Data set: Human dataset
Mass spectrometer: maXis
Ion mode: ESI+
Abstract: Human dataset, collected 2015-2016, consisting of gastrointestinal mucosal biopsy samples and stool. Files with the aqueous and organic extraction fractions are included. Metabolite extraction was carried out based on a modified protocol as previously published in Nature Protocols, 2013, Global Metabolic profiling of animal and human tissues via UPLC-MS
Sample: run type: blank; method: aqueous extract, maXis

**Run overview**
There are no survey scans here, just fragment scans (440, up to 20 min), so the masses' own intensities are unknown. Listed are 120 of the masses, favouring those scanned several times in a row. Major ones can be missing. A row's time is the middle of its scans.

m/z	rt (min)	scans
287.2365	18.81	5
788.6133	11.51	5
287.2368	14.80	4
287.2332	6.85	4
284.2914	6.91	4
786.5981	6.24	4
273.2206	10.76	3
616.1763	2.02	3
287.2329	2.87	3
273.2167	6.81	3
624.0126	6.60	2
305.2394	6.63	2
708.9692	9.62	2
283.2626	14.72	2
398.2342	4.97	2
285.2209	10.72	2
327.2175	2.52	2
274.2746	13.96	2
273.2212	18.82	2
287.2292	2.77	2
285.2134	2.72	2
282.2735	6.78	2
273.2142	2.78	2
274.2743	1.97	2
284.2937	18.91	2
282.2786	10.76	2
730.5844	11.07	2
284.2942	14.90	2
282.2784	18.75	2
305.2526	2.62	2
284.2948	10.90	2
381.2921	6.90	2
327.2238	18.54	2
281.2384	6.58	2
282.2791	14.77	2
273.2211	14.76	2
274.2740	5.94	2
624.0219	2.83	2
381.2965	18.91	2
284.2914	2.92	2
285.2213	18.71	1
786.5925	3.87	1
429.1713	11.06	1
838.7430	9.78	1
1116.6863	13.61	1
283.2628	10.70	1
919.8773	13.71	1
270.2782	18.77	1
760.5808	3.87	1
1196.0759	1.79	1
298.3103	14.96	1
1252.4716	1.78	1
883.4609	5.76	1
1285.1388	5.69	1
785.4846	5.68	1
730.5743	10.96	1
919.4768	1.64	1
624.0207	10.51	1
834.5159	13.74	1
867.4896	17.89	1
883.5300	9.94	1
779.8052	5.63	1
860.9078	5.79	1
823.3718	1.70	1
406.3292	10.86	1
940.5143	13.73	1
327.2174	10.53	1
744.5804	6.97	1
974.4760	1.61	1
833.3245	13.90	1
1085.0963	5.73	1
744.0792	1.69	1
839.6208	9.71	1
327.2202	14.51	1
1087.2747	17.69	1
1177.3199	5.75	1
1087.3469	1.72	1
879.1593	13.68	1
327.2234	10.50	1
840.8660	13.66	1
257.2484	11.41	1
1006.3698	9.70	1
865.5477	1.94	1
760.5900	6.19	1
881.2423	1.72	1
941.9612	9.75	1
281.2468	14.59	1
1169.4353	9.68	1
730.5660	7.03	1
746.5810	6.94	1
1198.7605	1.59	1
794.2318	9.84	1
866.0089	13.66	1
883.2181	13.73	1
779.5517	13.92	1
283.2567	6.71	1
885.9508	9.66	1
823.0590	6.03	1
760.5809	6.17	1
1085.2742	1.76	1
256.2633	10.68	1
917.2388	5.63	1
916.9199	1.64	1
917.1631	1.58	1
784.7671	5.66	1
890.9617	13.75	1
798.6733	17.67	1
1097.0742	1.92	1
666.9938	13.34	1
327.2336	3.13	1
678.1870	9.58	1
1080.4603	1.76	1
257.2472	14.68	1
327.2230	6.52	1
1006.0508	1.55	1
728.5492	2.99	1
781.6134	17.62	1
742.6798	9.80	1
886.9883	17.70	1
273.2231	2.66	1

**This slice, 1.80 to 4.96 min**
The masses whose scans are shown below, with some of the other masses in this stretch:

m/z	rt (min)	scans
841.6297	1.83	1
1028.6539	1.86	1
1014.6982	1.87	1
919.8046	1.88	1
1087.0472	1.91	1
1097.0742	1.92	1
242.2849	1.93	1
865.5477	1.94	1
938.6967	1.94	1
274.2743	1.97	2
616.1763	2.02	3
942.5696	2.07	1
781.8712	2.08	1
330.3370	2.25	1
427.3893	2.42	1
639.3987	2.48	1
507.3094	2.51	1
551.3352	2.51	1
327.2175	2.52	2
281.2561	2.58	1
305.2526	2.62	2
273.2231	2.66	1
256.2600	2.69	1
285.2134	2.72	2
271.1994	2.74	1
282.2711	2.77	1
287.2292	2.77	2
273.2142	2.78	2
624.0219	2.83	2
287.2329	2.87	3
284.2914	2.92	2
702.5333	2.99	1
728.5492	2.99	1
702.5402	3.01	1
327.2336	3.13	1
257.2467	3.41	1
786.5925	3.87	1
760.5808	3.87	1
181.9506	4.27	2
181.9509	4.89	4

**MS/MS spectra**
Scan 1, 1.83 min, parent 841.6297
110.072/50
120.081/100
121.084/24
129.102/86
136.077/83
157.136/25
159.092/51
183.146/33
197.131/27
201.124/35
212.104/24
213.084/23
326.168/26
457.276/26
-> Not annotated.

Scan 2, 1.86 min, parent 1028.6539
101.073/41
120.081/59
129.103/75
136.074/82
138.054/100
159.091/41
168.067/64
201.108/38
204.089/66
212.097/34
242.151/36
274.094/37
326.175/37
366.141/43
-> Unknown.

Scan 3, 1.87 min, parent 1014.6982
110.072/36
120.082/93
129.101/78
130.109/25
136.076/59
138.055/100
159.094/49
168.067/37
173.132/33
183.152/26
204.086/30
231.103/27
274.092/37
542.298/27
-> By mass alone: 173.132 C13H17+, 136.076 C8H10NO+. Often a marker: 136.076 (tyrosine immonium); isomers are possible.

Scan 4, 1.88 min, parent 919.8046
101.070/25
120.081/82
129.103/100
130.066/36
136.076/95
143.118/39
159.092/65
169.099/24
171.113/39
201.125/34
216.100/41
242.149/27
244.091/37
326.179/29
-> By mass alone: 136.076 C8H10NO+, 130.066 C9H8N+, 101.070 C4H9N2O+. Often a marker: 136.076 (tyrosine immonium), 130.066 (indole methylene); isomers are possible.

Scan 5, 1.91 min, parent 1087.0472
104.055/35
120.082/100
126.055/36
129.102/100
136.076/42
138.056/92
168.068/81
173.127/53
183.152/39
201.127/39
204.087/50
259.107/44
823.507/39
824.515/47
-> By mass alone: 138.056 C7H8NO2+.

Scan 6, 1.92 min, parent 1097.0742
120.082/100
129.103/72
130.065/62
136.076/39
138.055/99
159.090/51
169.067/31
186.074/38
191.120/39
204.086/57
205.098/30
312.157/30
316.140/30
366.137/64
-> By mass alone: 130.065 C9H8N+. Often a marker: 130.065 (indole methylene); isomers are possible.

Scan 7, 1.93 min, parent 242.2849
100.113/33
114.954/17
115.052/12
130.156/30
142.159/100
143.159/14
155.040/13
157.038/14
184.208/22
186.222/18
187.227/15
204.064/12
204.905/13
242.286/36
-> Fragments: 186.222 C12H28N+, 142.159 C9H20N+. [M]+ of C16H36N; best candidate, uncertain: Tetrabutylammonium, CCCC[N+](CCCC)(CCCC)CCCC. Much of the strong signal is not assigned to this ion.

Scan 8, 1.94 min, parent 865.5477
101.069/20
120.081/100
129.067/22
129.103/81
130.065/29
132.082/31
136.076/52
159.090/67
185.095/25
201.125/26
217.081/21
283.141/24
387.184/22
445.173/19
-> By mass alone: 130.065 C9H8N+, 101.069 C4H9N2O+. Often a marker: 130.065 (indole methylene); isomers are possible.

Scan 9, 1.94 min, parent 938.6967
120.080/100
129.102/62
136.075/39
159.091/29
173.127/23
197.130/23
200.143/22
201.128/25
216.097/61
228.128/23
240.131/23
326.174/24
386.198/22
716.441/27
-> Unknown.

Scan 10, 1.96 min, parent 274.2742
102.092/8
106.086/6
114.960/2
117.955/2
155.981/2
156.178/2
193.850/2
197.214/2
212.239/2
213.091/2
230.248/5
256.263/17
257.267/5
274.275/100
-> Tentative composition C16H36NO2+.
Chance of each structure: Palmitic acid, CCCCCCCCCCCCCCCC(=O)O as [M+NH4]+ (0.22) | Lauryldiethanolamine, CCCCCCCCCCCCN(CCO)CCO as [M+H]+ (0.04) | none of these (0.74)

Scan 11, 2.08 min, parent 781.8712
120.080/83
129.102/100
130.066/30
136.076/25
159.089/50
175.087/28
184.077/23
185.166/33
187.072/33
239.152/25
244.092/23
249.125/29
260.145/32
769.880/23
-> By mass alone: 136.076 C8H10NO+, 130.066 C9H8N+. Often a marker: 136.076 (tyrosine immonium), 130.066 (indole methylene); isomers are possible.

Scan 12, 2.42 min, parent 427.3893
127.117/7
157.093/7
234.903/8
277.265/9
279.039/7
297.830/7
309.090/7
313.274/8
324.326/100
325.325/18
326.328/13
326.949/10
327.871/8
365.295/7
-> Assigned ions: 324.326 C21H42NO+, 313.274 C19H37O3+. Tentative composition C25H51N2O3+.
Chance of each structure for C25H50N2O3 [M+H]+: carboxymethyl-dimethyl-[3-(octadecanoylamino)propyl]azanium, CCCCCCCCCCCCCCCCCC(=O)NCCC[N+](C)(C)CC(=O)[O-] (0.38) | CC(C)CCCCCCCCCCCCCCC(=O)NCCC[N+](C)(C)CC(=O)[O-] (0.04) | none of these (0.58)

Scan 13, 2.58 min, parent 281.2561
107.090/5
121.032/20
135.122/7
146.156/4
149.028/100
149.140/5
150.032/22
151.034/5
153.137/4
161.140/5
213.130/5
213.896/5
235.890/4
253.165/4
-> By mass alone: 149.140 C5H17N4O+.

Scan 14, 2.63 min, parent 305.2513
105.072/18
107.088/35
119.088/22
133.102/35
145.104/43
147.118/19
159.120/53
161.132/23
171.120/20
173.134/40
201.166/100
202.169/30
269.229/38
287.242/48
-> Precursor loses H2O to 287.242, 2 H2O to 269.229.

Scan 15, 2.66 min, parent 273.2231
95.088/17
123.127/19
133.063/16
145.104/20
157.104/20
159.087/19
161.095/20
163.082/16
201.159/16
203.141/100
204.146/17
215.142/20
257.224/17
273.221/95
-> Tentative composition C19H29O+. A better scan would help confirm this. Much of the strong signal is not assigned to this ion.

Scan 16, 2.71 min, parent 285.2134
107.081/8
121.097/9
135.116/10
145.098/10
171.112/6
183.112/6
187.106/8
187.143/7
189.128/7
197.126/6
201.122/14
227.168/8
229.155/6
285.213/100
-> Not annotated.

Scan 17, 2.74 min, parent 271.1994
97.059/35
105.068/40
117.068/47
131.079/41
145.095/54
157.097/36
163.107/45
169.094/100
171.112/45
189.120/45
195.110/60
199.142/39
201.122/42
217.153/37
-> Unknown.

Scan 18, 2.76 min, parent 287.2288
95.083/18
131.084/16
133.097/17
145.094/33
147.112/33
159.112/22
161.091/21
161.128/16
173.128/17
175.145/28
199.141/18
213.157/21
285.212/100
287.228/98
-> Not annotated.

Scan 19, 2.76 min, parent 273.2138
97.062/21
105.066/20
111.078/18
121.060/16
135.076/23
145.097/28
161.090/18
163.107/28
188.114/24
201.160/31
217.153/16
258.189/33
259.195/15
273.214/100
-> No annotation.

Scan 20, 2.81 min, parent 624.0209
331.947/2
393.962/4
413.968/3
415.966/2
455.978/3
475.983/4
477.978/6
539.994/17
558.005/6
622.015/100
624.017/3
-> Reads as inorganic or metal-containing ion.

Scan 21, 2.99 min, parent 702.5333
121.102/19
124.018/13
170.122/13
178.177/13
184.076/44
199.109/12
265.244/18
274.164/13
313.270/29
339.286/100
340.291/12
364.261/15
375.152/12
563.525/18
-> By mass alone: 121.102 C9H13+.

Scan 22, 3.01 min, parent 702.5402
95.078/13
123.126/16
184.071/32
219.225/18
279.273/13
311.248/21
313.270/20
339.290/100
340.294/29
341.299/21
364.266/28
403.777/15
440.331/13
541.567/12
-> Ion C39H77NO7P+, likely [M+H]+ of C39H76NO7P; structure open.

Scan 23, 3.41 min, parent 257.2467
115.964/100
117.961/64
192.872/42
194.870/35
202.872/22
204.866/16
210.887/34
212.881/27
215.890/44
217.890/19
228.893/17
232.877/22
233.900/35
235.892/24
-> Tentative composition C16H33O2+. Much of the strong signal is not assigned to this ion.

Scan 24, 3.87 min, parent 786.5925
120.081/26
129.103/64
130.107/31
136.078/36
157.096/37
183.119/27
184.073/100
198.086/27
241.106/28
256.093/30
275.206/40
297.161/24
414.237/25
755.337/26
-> No confident match or formula.

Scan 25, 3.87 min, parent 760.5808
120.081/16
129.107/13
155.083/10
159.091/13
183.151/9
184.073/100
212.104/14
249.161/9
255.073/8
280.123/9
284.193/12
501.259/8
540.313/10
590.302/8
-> Assigned ions: 212.104 C7H19NO4P+, 184.073 C5H15NO4P+, 155.083 C5H16O3P+. Fragments are those of a phosphatidylcholine. Mass fits PC 34:1, C42H82NO8P, as [M+H]+.

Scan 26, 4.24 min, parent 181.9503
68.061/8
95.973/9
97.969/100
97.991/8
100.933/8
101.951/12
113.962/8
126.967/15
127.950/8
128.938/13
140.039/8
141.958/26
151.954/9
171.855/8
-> Reads as inorganic or metal-containing ion. A better scan would help confirm this.

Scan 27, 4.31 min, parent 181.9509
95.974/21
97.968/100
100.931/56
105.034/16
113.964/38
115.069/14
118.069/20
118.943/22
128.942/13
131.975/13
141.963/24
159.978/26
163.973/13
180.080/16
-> Reads as inorganic or metal-containing ion. A better scan would help confirm this.

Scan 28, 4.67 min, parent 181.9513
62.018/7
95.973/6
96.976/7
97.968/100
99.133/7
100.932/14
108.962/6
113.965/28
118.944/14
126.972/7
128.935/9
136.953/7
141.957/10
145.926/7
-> Reads as inorganic or metal-containing ion. A better scan would help confirm this.

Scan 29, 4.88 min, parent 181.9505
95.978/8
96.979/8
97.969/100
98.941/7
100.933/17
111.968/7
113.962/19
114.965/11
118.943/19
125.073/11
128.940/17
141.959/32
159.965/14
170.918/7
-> Reads as inorganic or metal-containing ion.

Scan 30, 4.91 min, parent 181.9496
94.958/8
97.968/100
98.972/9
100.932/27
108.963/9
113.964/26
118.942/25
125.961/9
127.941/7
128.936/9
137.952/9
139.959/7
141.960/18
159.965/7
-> Reads as inorganic or metal-containing ion.

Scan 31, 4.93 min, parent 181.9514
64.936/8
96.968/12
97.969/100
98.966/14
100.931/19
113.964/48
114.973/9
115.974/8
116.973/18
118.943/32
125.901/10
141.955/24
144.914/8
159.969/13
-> Reads as inorganic or metal-containing ion.

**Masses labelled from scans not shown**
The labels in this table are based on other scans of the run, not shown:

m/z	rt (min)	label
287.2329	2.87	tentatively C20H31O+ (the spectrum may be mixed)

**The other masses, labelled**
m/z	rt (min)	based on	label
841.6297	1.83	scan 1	unknown
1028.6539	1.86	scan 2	unknown
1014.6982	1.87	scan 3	unknown
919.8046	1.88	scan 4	unknown
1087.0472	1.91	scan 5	unknown
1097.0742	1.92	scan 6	unknown
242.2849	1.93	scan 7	tentatively Tetrabutylammonium, C16H36N [M]+ (the spectrum may be mixed), usually a lab contaminant
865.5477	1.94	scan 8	unknown
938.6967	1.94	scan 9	unknown
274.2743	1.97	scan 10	tentatively C16H36NO2+
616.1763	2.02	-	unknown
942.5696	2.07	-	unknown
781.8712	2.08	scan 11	unknown
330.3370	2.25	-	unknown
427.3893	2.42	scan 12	tentatively C25H51N2O3+
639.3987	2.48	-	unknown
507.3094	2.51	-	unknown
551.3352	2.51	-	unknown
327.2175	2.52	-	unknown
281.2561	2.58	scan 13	unknown
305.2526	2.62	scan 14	unknown
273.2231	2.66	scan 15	tentatively C19H29O+ (the spectrum may be mixed)
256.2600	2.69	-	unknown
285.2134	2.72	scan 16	unknown
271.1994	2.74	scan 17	unknown
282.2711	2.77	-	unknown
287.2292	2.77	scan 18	unknown
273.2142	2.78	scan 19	unknown
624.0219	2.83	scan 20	probably an inorganic or metal-containing ion
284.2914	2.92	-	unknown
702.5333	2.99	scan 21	unknown
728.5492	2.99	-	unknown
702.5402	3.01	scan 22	probably C39H76NO7P [M+H]+
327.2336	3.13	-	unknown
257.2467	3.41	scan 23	tentatively C16H33O2+ (the spectrum may be mixed)
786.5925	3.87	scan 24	unknown
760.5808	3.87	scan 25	PC 34:1, C42H82NO8P [M+H]+
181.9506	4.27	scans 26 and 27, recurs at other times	probably an inorganic or metal-containing ion (perhaps background, or a peak's tail)
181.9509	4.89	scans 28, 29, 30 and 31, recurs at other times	probably an inorganic or metal-containing ion (perhaps background, or a peak's tail)